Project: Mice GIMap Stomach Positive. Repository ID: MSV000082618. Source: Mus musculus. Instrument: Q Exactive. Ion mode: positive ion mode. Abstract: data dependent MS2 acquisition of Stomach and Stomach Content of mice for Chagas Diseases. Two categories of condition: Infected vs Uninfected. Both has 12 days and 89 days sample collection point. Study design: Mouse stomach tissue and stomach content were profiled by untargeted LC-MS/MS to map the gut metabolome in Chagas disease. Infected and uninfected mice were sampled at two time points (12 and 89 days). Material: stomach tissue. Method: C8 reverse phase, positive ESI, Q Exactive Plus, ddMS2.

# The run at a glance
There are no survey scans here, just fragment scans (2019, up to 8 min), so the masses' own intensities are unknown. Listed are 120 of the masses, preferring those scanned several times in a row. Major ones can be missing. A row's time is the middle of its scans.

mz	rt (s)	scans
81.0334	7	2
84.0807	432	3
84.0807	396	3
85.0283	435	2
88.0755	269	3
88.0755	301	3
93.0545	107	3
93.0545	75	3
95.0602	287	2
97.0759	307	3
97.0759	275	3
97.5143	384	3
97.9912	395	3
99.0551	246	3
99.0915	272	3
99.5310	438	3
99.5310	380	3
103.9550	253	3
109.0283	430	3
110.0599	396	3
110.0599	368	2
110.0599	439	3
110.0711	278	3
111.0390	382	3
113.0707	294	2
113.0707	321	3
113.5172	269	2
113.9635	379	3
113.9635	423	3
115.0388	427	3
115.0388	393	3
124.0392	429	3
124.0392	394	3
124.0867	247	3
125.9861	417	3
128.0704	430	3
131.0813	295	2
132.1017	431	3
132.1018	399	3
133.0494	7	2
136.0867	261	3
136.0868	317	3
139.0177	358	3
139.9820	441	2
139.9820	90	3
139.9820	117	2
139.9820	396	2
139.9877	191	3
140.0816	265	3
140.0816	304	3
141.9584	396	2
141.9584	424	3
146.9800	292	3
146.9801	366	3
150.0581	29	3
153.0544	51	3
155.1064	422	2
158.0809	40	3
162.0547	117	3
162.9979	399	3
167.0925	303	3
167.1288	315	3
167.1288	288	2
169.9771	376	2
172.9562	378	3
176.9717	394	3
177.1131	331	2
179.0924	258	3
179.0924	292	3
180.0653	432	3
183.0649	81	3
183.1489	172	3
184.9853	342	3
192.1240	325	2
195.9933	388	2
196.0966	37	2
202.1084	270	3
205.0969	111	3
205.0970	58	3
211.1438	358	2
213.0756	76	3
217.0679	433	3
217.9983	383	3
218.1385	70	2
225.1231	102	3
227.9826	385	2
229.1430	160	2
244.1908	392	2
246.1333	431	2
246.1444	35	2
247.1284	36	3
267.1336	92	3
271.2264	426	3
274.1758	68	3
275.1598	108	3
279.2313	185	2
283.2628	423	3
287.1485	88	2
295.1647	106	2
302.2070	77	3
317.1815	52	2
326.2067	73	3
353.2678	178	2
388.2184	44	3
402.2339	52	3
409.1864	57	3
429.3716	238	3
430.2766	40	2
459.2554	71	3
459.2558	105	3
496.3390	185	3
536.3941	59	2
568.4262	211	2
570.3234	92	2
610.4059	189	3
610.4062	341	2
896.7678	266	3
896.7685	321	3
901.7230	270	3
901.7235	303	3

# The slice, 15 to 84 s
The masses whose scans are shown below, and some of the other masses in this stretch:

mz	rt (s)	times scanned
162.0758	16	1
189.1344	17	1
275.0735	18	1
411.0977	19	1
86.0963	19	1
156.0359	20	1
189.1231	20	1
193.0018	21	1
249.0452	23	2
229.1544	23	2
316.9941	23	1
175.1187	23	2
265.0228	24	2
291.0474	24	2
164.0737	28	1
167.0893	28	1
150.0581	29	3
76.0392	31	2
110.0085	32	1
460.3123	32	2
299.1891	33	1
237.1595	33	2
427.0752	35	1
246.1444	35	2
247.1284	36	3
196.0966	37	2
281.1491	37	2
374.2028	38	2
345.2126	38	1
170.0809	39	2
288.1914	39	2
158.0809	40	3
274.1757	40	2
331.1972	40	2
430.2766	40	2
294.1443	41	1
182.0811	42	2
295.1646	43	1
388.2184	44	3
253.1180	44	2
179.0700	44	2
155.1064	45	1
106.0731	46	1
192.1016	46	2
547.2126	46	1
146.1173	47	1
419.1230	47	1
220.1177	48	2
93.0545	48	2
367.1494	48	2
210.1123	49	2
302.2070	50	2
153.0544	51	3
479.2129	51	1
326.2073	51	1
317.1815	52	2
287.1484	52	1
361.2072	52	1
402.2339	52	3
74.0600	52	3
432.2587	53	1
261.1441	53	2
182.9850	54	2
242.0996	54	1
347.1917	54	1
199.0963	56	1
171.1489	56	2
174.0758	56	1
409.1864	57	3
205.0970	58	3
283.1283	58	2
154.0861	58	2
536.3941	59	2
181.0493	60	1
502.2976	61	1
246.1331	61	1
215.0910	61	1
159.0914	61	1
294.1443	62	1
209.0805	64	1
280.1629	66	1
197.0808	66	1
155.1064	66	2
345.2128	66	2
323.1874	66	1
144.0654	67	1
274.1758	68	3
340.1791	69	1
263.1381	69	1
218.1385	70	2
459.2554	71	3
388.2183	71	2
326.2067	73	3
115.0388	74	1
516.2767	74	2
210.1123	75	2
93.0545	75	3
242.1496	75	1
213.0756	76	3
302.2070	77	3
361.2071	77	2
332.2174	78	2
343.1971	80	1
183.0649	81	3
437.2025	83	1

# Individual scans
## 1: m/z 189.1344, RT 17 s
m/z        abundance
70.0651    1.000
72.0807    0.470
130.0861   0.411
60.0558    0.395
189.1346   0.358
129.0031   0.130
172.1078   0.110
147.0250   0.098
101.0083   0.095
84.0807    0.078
[M+H]+ of C7H16N4O2; probably Arginine methyl ester, COC(=O)C(N)CCCN=C(N)N or a near isomer. Class: Carboxylic acids and derivatives.
Assigned peaks:
  70.0651: C4H8N+
  72.0807: C4H10N+
  84.0807: C5H10N+
  130.0861: C6H12NO2+ (CH5N3 lost)
  172.1078: C7H14N3O2+ (NH3 lost)
  189.1346: C7H17N4O2+ precursor

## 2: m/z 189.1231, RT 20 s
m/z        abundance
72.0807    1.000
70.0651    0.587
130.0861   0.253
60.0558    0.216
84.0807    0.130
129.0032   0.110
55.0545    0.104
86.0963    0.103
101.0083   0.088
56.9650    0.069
C8H17N2O3+; most likely C8H16N2O3 as [M+H]+. No structure assigned.
Candidates for C8H16N2O3 [M+H]+, with the chance of each:
  Val-L-Ala, CC(NC(=O)C(N)C(C)C)C(=O)O, p=8%
  Ala-Val, CC(N)C(=O)NC(C(=O)O)C(C)C, p=3%
  not listed, p=89%
Assigned peaks:
  55.0545: C4H7+
  70.0651: C4H8N+
  72.0807: C4H10N+
  84.0807: C5H10N+
  86.0963: C5H12N+
  130.0861: C6H12NO2+ (C2H5NO lost)

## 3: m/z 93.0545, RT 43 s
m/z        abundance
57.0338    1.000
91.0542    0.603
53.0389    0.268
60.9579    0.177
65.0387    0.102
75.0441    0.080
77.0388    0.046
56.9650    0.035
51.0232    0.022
C3H9O3+; most likely C3H8O3 as [M+H]+. No structure assigned.

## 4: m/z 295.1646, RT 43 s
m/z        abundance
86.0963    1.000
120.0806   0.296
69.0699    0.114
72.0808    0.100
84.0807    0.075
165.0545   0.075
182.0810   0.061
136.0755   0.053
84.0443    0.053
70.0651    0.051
Tentatively H-Leu-Tyr-OH, CC(C)CC(N)C(=O)NC(Cc1ccc(O)cc1)C(=O)O or a related isomer (C15H22N2O4, [M+H]+). Class: Carboxylic acids and derivatives.
Assigned peaks:
  69.0699: C5H9+
  70.0651: C4H8N+
  72.0808: C4H10N+
  84.0443: C4H6NO+
  84.0807: C5H10N+
  86.0963: C5H12N+
  120.0806: C8H10N+
  136.0755: C8H10NO+
  165.0545: C9H9O3+
  182.0810: C9H12NO3+

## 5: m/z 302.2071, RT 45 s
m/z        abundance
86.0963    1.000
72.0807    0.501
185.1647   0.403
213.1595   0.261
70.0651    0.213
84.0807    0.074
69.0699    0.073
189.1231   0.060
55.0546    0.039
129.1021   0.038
Tentatively Ile-Val-Ala, CCC(C)C(N)C(=O)NC(C(=O)NC(C)C(=O)O)C(C)C or a related isomer (C14H27N3O4, [M+H]+).
Candidates for C14H27N3O4 [M+H]+, with the chance of each:
  Ile-Val-Ala, CCC(C)C(N)C(=O)NC(C(=O)NC(C)C(=O)O)C(C)C, p=24%
  Val-Ile-Ala, CCC(C)C(NC(=O)C(N)C(C)C)C(=O)NC(C)C(=O)O, p=4%
  Leu-Val-Ala, CC(C)CC(N)C(=O)NC(C(=O)NC(C)C(=O)O)C(C)C, p=3%
  not listed, p=69%
Assigned peaks:
  69.0699: C5H9+
  70.0651: C4H8N+
  72.0807: C4H10N+
  84.0807: C5H10N+
  86.0963: C5H12N+
  185.1647: C10H21N2O+
  189.1231: C8H17N2O3+
  213.1595: C11H21N2O2+ (C3H7NO2 lost)

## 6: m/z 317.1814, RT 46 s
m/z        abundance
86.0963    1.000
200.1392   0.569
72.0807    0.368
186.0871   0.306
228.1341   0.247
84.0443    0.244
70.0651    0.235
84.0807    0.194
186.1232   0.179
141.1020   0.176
C13H25N4O5+; most likely C13H24N4O5 as [M+H]+. No structure assigned. A better scan would help confirm this.
Candidates for C13H24N4O5 [M+H]+, with the chance of each:
  Gly-Leu-Gln, CC(C)CC(NC(=O)CN)C(=O)NC(CCC(N)=O)C(=O)O, p=15%
  Gly-Ile-Gln, CCC(C)C(NC(=O)CN)C(=O)NC(CCC(N)=O)C(=O)O, p=11%
  not listed, p=74%
Assigned peaks:
  70.0651: C4H8N+
  72.0807: C4H10N+
  84.0443: C4H6NO+
  84.0807: C5H10N+
  86.0963: C5H12N+
  141.1020: C7H13N2O+
  186.0871: C7H12N3O3+
  186.1232: C8H16N3O2+
  200.1392: C9H18N3O2+
  228.1341: C10H18N3O3+ (C3H7NO2 lost)

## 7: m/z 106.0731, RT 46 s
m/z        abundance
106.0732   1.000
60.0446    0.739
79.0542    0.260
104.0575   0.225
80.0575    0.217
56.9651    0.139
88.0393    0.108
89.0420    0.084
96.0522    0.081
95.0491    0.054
The ion is C8H9+. What was isolated is the M+1 isotope of that ion.

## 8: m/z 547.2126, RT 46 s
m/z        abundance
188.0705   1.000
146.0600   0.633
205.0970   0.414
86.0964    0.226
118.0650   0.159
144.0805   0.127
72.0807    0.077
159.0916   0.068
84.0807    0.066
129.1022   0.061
Best ion formula, uncertain: C22H32N6NaO9+. Another ion of the same compound would help confirm this.
Assigned peaks:
  72.0807: C4H10N+
  84.0807: C5H10N+
  86.0964: C5H12N+
  118.0650: C8H8N+
  129.1022: C6H13N2O+
  144.0805: C10H10N+
  146.0600: C9H8NO+
  159.0916: C10H11N2+
  188.0705: C11H10NO2+
  205.0970: C11H13N2O2+

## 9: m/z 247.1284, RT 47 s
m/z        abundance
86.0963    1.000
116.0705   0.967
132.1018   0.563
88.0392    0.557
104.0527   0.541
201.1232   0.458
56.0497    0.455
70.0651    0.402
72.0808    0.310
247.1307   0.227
Tentatively Asp-Ile, CCC(C)C(NC(=O)C(N)CC(=O)O)C(=O)O or a related isomer (C10H18N2O5, [M+H]+). Class: Carboxylic acids and derivatives.
Assigned peaks:
  56.0497: C3H6N+
  70.0651: C4H8N+
  72.0808: C4H10N+
  86.0963: C5H12N+
  88.0392: C3H6NO2+
  116.0705: C5H10NO2+
  132.1018: C6H14NO2+
  201.1232: C9H17N2O3+ (CH2O2 lost)
  247.1307: C10H19N2O5+ precursor

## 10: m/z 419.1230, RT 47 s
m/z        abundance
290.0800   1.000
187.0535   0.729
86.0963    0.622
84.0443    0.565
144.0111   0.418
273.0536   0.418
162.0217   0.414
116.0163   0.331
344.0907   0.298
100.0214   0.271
C15H23N4O8S+; most likely C15H22N4O8S as [M+H]+. No structure assigned. Class: Carboxylic acids and derivatives.
Assigned peaks:
  84.0443: C4H6NO+
  86.0963: C5H12N+
  100.0214: C4H6NS+
  116.0163: C4H6NOS+
  144.0111: C5H6NO2S+
  162.0217: C5H8NO3S+
  273.0536: C10H13N2O5S+
  290.0800: C10H16N3O5S+
  344.0907: C13H18N3O6S+ (C2H5NO2 lost)

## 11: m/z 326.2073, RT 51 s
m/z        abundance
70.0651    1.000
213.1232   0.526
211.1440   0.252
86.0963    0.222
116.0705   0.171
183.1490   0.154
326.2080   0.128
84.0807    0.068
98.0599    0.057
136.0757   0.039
Tentatively Ile-Pro-Pro, CCC(C)C(N)C(=O)N1CCCC1C(=O)N1CCCC1C(=O)O or a related isomer (C16H27N3O4, [M+H]+). Class: Polypeptides.
Assigned peaks:
  70.0651: C4H8N+
  84.0807: C5H10N+
  86.0963: C5H12N+
  98.0599: C5H8NO+
  116.0705: C5H10NO2+
  183.1490: C10H19N2O+
  211.1440: C11H19N2O2+
  213.1232: C10H17N2O3+
  326.2080: C16H28N3O4+ precursor

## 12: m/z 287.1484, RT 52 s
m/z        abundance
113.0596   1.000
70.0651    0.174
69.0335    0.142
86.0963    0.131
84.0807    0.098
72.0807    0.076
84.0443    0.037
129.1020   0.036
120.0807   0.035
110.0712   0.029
By mass alone: 113.0596 C6H9O2+, 86.0963 C5H12N+, 84.0807 C5H10N+, 72.0807 C4H10N+, 70.0651 C4H8N+, 69.0335 C4H5O+.

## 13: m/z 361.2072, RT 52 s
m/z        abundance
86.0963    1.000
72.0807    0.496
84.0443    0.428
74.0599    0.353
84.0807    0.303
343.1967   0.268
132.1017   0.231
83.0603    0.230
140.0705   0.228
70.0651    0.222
Tentatively Gln-Thr-Leu, CC(C)CC(NC(=O)C(NC(=O)C(N)CCC(N)=O)C(C)O)C(=O)O or a related isomer (C15H28N4O6, [M+H]+).
Candidates for C15H28N4O6 [M+H]+, with the chance of each:
  Gln-Thr-Leu, CC(C)CC(NC(=O)C(NC(=O)C(N)CCC(N)=O)C(C)O)C(=O)O, p=30%
  Gln-Thr-Ile, CCC(C)C(NC(=O)C(NC(=O)C(N)CCC(N)=O)C(C)O)C(=O)O, p=11%
  not listed, p=59%
Assigned peaks:
  70.0651: C4H8N+
  72.0807: C4H10N+
  74.0599: C3H8NO+
  83.0603: C4H7N2+
  84.0443: C4H6NO+
  84.0807: C5H10N+
  86.0963: C5H12N+
  132.1017: C6H14NO2+
  140.0705: C7H10NO2+
  343.1967: C15H27N4O5+ (H2O lost)

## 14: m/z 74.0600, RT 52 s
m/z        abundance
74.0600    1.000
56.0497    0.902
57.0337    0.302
The ion is C3H8NO+. May be an in-source fragment.
Assigned peaks:
  56.0497: C3H6N+ (H2O lost)
  57.0337: C3H5O+ (NH3 lost)
  74.0600: C3H8NO+ precursor

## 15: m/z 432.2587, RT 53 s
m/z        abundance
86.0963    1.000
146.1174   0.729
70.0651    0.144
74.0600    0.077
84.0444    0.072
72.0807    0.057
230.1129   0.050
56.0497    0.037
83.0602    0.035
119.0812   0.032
By mass alone: 146.1174 C7H16NO2+, 86.0963 C5H12N+, 84.0444 C4H6NO+, 74.0600 C3H8NO+, 72.0807 C4H10N+, 70.0651 C4H8N+.

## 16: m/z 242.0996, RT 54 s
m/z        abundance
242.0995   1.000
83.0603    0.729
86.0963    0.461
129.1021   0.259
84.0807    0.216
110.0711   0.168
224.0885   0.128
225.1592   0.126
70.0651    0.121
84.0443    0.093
The ion is C9H17NNaO5+.

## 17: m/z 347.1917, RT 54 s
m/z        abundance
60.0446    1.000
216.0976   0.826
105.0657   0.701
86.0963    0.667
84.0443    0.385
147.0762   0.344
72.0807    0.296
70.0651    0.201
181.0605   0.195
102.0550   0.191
Tentatively Ser-Gln-Ile, CCC(C)C(NC(=O)C(CCC(N)=O)NC(=O)C(N)CO)C(=O)O or a related isomer (C14H26N4O6, [M+H]+). Class: Carboxylic acids and derivatives.
Candidates for C14H26N4O6 [M+H]+, with the chance of each:
  Ser-Gln-Ile, CCC(C)C(NC(=O)C(CCC(N)=O)NC(=O)C(N)CO)C(=O)O, p=13%
  Ser-Gln-Leu, CC(C)CC(NC(=O)C(CCC(N)=O)NC(=O)C(N)CO)C(=O)O, p=10%
  not listed, p=77%
Assigned peaks:
  60.0446: C2H6NO+
  70.0651: C4H8N+
  72.0807: C4H10N+
  84.0443: C4H6NO+
  86.0963: C5H12N+
  102.0550: C4H8NO2+
  105.0657: C3H9N2O2+
  147.0762: C5H11N2O3+
  181.0605: C8H9N2O3+
  216.0976: C8H14N3O4+

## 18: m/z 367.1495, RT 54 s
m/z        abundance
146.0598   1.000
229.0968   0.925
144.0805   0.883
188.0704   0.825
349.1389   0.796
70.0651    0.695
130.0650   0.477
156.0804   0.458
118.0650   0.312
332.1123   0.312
Tentatively 1-beta-D-Glucopyranosyl-L-tryptophan, NC(Cc1cn(C2OC(CO)C(O)C(O)C2O)c2ccccc12)C(=O)O (C17H22N2O7, [M+H]+). Class: Nucleoside and nucleotide analogues.
Candidates for C17H22N2O7 [M+H]+, with the chance of each:
  1-beta-D-Glucopyranosyl-L-tryptophan, NC(Cc1cn(C2OC(CO)C(O)C(O)C2O)c2ccccc12)C(=O)O, p=67%
  Tryptophan 2-C-mannoside, NC(Cc1c(C2OC(CO)C(O)C(O)C2O)[nH]c2ccccc12)C(=O)O, p=9%
  not listed, p=24%
Assigned peaks:
  70.0651: C4H8N+
  118.0650: C8H8N+
  130.0650: C9H8N+
  144.0805: C10H10N+
  146.0598: C9H8NO+
  156.0804: C11H10N+
  188.0704: C11H10NO2+
  229.0968: C13H13N2O2+
  332.1123: C17H18NO6+ (H2O + NH3 lost)
  349.1389: C17H21N2O6+ (H2O lost)

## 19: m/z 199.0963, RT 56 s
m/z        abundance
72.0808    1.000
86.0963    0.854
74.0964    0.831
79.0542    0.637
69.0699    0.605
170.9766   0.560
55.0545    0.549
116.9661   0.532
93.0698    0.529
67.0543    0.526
Losses from the precursor: C5H8O4 to 67.0543. By mass alone: 93.0698 C7H9+, 79.0542 C6H7+, 69.0699 C5H9+, 67.0543 C5H7+, 55.0545 C4H7+.

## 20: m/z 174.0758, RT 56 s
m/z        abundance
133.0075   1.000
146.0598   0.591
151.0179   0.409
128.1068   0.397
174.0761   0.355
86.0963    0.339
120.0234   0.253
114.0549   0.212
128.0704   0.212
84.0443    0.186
Best ion formula, uncertain: C7H12NO4+.

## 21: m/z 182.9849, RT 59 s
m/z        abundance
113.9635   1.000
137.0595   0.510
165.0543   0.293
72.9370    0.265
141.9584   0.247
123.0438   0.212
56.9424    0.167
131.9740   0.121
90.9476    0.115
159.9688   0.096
Likely inorganic or metal-containing ion.

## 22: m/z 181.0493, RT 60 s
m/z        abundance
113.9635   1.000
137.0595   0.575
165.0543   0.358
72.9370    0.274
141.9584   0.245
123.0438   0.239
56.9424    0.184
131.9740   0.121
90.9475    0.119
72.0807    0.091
The ion is C9H9O4+. A better scan would help confirm this. Much of the strong signal is not assigned to this ion.

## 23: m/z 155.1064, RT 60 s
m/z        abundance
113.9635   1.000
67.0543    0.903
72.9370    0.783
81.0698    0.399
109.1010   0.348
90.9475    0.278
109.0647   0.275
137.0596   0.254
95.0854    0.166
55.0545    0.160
Losses from the precursor: CH2O2 to 109.1010, C2H6O to 109.0647, C2H4O2 to 95.0854. By mass alone: 109.1010 C8H13+, 109.0647 C7H9O+, 95.0854 C7H11+, 81.0698 C6H9+, 67.0543 C5H7+, 55.0545 C4H7+.

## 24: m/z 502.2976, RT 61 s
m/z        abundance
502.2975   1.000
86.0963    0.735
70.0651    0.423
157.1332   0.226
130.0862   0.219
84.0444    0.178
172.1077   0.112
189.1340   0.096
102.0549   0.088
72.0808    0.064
Best ion formula, uncertain: C21H40N7O7+. Another ion of the same compound would help confirm this.
Assigned peaks:
  70.0651: C4H8N+
  72.0808: C4H10N+
  84.0444: C4H6NO+
  86.0963: C5H12N+
  102.0549: C4H8NO2+
  130.0862: C6H12NO2+
  157.1332: C8H17N2O+
  172.1077: C7H14N3O2+
  189.1340: C7H17N4O2+
  502.2975: C21H40N7O7+ precursor

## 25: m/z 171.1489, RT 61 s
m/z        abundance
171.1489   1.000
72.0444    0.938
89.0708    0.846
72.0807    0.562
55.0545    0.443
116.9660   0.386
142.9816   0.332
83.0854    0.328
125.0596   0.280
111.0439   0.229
Best ion formula, uncertain: C9H19N2O+. May be an in-source fragment.
Assigned peaks:
  55.0545: C4H7+
  72.0444: C3H6NO+ (C6H13N lost)
  72.0807: C4H10N+ (C5H9NO lost)
  83.0854: C6H11+ (C3H8N2O lost)
  89.0708: C3H9N2O+ (C6H10 lost)
  171.1489: C9H19N2O+ precursor

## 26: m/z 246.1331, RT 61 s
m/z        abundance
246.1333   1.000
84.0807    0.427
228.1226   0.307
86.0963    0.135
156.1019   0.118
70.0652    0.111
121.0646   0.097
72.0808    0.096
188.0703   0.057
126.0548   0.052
The ion is C11H20NO5+. A better scan would help confirm this.
Assigned peaks:
  70.0652: C4H8N+
  72.0808: C4H10N+
  84.0807: C5H10N+
  86.0963: C5H12N+
  121.0646: C8H9O+
  126.0548: C6H8NO2+
  156.1019: C8H14NO2+ (C3H6O3 lost)
  228.1226: C11H18NO4+ (H2O lost)
  246.1333: C11H20NO5+ precursor

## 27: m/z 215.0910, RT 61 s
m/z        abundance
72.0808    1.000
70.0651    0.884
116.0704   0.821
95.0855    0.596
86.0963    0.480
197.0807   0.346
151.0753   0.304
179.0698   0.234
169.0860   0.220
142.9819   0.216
Losses from the precursor: H2O to 197.0807, 2 H2O to 179.0698, CH2O2 to 169.0860, CH2O2 + H2O to 151.0753. By mass alone: 169.0860 C9H13O3+, 151.0753 C9H11O2+, 95.0855 C7H11+, 72.0808 C4H10N+, 70.0651 C4H8N+.

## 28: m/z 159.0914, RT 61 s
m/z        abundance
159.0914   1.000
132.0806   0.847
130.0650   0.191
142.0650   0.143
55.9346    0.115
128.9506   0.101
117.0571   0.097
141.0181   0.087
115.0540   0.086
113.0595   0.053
The ion is C10H11N2+. A better scan would help confirm this.
Candidates for C10H12N2O [M+H-H2O]+, with the chance of each:
  2-amino-1-(1H-indol-3-yl)ethanol, NCC(O)c1c[nH]c2ccccc12, p=10%
  not listed, p=90%
Assigned peaks:
  115.0540: C9H7+ (CH4N2 lost)
  117.0571: C8H7N+•
  130.0650: C9H8N+ (CH3N lost)
  132.0806: C9H10N+ (HCN lost)
  142.0650: C10H8N+ (NH3 lost)
  159.0914: C10H11N2+ precursor

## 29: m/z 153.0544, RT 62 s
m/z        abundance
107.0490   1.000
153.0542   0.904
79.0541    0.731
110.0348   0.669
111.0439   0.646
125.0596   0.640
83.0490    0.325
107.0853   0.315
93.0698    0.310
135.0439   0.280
C8H9O3+; most likely C8H8O3 as [M+H]+. No structure assigned.
Candidates for C8H8O3 [M+H]+, with the chance of each:
  6,8a-dihydro-4aH-pyrano[3,2-b]pyran-2-one, O=C1C=CC2OCC=CC2O1, p=6%
  CC1OC1C=C1C=CC(=O)O1 (in silico), p=6%
  5-[(E)-4-hydroxybut-2-enylidene]furan-2-one, O=C1C=CC(=CC=CCO)O1, p=3%
  not listed, p=85%
Assigned peaks:
  79.0541: C6H7+ (C2H2O3 lost)
  83.0490: C5H7O+ (C3H2O2 lost)
  107.0490: C7H7O+ (CH2O2 lost)
  111.0439: C6H7O2+ (C2H2O lost)
  125.0596: C7H9O2+ (CO lost)
  135.0439: C8H7O2+ (H2O lost)
  153.0542: C8H9O3+ precursor

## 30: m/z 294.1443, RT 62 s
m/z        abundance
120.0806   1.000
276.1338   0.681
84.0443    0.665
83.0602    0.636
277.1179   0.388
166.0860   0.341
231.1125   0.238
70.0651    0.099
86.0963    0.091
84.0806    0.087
Tentatively Gln-Phe, NC(=O)CCC(N)C(=O)NC(Cc1ccccc1)C(=O)O or a related isomer (C14H19N3O4, [M+H]+). Class: Carboxylic acids and derivatives.
Assigned peaks:
  70.0651: C4H8N+
  83.0602: C4H7N2+
  84.0443: C4H6NO+
  84.0806: C5H10N+
  86.0963: C5H12N+
  120.0806: C8H10N+
  166.0860: C9H12NO2+
  231.1125: C13H15N2O2+ (CH5NO2 lost)
  276.1338: C14H18N3O3+ (H2O lost)
  277.1179: C14H17N2O4+ (NH3 lost)

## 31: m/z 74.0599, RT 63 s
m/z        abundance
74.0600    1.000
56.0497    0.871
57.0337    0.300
Tentatively Aminoacetone, CC(=O)CN (C3H7NO, [M+H]+).
Candidates for C3H7NO [M+H]+, with the chance of each:
  Aminoacetone, CC(=O)CN, p=52%
  not listed, p=48%
Assigned peaks:
  56.0497: C3H6N+ (H2O lost)
  57.0337: C3H5O+ (NH3 lost)
  74.0600: C3H8NO+ precursor

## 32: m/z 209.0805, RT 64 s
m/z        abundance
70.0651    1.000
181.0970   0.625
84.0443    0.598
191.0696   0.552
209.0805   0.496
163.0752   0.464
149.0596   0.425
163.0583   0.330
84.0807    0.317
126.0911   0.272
Losses from the precursor: H2O to 191.0696, CH2O2 to 163.0752, C2H4O2 to 149.0596. By mass alone: 84.0443 C4H6NO+, 70.0651 C4H8N+.

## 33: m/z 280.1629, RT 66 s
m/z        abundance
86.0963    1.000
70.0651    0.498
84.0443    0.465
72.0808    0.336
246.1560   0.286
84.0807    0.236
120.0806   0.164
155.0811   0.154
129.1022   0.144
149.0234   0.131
Best ion formula, uncertain: C14H22N3O3+.
Assigned peaks:
  70.0651: C4H8N+
  72.0808: C4H10N+
  84.0443: C4H6NO+
  84.0807: C5H10N+
  86.0963: C5H12N+
  120.0806: C8H10N+
  129.1022: C6H13N2O+
  149.0234: C8H5O3+
  155.0811: C7H11N2O2+

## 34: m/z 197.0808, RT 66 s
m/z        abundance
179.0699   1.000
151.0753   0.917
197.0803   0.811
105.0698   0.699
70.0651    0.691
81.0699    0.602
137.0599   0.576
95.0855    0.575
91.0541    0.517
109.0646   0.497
Losses from the precursor: H2O to 179.0699, CH2O2 to 151.0753, C2H4O2 to 137.0599. By mass alone: 151.0753 C9H11O2+, 137.0599 C8H9O2+, 109.0646 C7H9O+, 105.0698 C8H9+, 95.0855 C7H11+, 91.0541 C7H7+, 81.0699 C6H9+.

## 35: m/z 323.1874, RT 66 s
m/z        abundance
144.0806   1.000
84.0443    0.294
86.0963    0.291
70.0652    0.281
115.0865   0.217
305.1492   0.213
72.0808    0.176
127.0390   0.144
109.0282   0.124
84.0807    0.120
By mass alone: 144.0806 C10H10N+, 115.0865 C5H11N2O+, 109.0282 C6H5O2+, 86.0963 C5H12N+, 84.0807 C5H10N+, 84.0443 C4H6NO+, 72.0808 C4H10N+, 70.0652 C4H8N+.

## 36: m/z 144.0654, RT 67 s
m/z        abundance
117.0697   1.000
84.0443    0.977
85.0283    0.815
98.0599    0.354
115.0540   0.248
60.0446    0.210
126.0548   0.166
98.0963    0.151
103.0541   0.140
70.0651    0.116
The ion is C6H10NO3+.
Assigned peaks:
  60.0446: C2H6NO+ (C4H4O2 lost)
  70.0651: C4H8N+ (C2H2O3 lost)
  84.0443: C4H6NO+ (C2H4O2 lost)
  85.0283: C4H5O2+ (C2H5NO lost)
  98.0599: C5H8NO+ (CH2O2 lost)
  126.0548: C6H8NO2+ (H2O lost)

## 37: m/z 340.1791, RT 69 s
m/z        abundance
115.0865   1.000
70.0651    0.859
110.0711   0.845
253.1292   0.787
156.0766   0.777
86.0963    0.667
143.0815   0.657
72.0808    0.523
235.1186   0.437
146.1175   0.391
By mass alone: 156.0766 C6H10N3O2+, 146.1175 C7H16NO2+, 143.0815 C6H11N2O2+, 115.0865 C5H11N2O+, 110.0711 C5H8N3+, 86.0963 C5H12N+, 72.0808 C4H10N+, 70.0651 C4H8N+.

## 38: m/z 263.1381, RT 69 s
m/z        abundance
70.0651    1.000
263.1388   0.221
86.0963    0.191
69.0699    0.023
Best ion formula, uncertain: C14H19N2O3+.
Assigned peaks:
  70.0651: C4H8N+
  86.0963: C5H12N+
  263.1388: C14H19N2O3+ precursor

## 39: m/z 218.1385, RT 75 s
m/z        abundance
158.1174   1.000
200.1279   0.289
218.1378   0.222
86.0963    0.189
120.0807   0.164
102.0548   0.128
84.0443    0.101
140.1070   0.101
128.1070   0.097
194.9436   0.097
The ion is C10H20NO4+.
Assigned peaks:
  84.0443: C4H6NO+
  86.0963: C5H12N+
  102.0548: C4H8NO2+
  120.0807: C8H10N+
  128.1070: C7H14NO+ (C3H6O3 lost)
  140.1070: C8H14NO+ (C2H6O3 lost)
  158.1174: C8H16NO2+ (C2H4O2 lost)
  200.1279: C10H18NO3+ (H2O lost)
  218.1378: C10H20NO4+ precursor

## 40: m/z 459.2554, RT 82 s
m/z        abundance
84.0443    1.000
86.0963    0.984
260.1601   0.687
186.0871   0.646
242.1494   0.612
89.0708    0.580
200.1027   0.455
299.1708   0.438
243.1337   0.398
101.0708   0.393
C19H35N6O7+; most likely C19H34N6O7 as [M+H]+. No structure assigned.
Assigned peaks:
  84.0443: C4H6NO+
  86.0963: C5H12N+
  89.0708: C3H9N2O+
  101.0708: C4H9N2O+
  186.0871: C7H12N3O3+
  200.1027: C8H14N3O3+
  242.1494: C11H20N3O3+
  243.1337: C11H19N2O4+
  260.1601: C11H22N3O4+
  299.1708: C13H23N4O4+

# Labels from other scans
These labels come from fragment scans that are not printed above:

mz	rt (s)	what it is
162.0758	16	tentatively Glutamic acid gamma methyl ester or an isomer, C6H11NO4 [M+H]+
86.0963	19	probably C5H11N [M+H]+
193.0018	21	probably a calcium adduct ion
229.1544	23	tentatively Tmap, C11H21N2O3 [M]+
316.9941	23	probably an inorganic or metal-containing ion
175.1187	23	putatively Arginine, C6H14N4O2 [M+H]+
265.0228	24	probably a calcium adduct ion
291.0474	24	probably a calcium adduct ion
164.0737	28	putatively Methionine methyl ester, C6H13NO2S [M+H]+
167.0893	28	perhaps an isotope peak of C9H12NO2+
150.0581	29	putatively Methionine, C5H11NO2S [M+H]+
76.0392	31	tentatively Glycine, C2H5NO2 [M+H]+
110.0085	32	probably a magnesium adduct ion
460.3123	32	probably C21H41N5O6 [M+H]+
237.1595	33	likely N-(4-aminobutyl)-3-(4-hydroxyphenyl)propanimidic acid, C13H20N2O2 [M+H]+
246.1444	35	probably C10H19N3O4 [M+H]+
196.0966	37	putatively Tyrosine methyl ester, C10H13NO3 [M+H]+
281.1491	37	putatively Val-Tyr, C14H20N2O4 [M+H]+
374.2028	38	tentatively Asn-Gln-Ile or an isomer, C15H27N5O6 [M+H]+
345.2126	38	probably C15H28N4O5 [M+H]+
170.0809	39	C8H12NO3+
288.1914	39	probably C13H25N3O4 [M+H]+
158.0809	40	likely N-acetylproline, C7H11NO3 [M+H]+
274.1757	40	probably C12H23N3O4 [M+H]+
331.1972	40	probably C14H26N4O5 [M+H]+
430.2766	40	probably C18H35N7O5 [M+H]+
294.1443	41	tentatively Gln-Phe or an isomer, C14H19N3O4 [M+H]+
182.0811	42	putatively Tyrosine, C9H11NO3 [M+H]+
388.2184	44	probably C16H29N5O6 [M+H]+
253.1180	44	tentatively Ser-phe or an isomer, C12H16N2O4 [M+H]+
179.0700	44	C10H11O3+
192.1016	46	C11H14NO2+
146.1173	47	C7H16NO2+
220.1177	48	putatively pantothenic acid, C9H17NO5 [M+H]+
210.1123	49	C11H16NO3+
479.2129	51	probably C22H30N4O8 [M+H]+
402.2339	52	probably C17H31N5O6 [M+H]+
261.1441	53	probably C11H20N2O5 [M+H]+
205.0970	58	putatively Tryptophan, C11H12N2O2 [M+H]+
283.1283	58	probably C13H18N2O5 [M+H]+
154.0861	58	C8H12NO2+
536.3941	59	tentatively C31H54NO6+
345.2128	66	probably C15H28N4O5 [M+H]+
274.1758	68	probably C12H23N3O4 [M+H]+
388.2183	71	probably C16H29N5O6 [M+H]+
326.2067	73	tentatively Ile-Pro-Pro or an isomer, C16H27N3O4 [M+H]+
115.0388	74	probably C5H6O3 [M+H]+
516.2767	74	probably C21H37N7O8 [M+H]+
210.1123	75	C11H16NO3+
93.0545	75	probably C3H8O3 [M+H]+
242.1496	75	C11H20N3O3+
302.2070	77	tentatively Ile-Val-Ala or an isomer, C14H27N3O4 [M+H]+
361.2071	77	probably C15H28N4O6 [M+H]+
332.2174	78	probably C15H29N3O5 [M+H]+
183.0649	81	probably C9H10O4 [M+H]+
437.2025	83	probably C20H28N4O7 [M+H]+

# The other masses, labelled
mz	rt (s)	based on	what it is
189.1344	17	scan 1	likely Arginine methyl ester or an isomer, C7H16N4O2 [M+H]+
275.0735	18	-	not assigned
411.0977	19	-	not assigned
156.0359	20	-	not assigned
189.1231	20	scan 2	probably C8H16N2O3 [M+H]+
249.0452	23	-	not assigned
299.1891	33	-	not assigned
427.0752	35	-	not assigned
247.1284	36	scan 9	tentatively Asp-Ile or an isomer, C10H18N2O5 [M+H]+
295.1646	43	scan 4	tentatively H-Leu-Tyr-OH or an isomer, C15H22N2O4 [M+H]+
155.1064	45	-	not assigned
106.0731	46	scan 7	perhaps an isotope peak of C8H9+
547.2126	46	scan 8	tentatively C22H32N6NaO9+
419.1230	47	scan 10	probably C15H22N4O8S [M+H]+
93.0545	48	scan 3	probably C3H8O3 [M+H]+
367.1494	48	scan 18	tentatively 1-beta-D-Glucopyranosyl-L-tryptophan, C17H22N2O7 [M+H]+
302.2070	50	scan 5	tentatively Ile-Val-Ala or an isomer, C14H27N3O4 [M+H]+
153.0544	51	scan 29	probably C8H8O3 [M+H]+
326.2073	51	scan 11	tentatively Ile-Pro-Pro or an isomer, C16H27N3O4 [M+H]+
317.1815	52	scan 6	probably C13H24N4O5 [M+H]+
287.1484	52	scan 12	not assigned
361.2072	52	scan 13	tentatively Gln-Thr-Leu or an isomer, C15H28N4O6 [M+H]+
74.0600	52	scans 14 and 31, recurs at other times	tentatively Aminoacetone, C3H7NO [M+H]+ (perhaps background, or a peak's tail)
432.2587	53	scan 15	not assigned
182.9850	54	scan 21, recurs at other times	probably an inorganic or metal-containing ion (perhaps background, or a peak's tail)
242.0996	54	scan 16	probably C9H17NNaO5+
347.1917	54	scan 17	tentatively Ser-Gln-Ile or an isomer, C14H26N4O6 [M+H]+
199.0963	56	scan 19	not assigned
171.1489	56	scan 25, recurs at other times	tentatively C9H19N2O+ (perhaps background, or a peak's tail)
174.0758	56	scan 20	tentatively C7H12NO4+
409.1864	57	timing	probably [2M+H]+ of the molecule that gives 205.0970 (putatively Tryptophan)
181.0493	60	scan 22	probably C9H9O4+ (the spectrum may be mixed)
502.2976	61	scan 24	tentatively C21H40N7O7+
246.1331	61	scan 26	probably C11H20NO5+
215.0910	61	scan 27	not assigned
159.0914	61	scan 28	probably C10H11N2+
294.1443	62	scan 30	tentatively Gln-Phe or an isomer, C14H19N3O4 [M+H]+
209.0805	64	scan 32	not assigned
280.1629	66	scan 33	tentatively C14H22N3O3+
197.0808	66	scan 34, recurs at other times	not assigned (perhaps background, or a peak's tail)
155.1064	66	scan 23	not assigned
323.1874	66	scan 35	not assigned
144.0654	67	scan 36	C6H10NO3+
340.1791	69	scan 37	not assigned
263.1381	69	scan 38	tentatively C14H19N2O3+
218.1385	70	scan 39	C10H20NO4+
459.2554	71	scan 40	probably C19H34N6O7 [M+H]+
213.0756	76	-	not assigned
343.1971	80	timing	probably [M+H-H2O]+ of the molecule that gives 361.2071 (C15H28N4O6)

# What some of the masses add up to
- At 58 s, 2 masses probably come from one molecule, putatively Tryptophan (C11H12N2O2): 205.0970 [M+H]+ and 409.1864 [2M+H]+.
- At 77 s, 2 masses probably come from one molecule, C15H28N4O6: 361.2071 [M+H]+ and 343.1971 [M+H-H2O]+.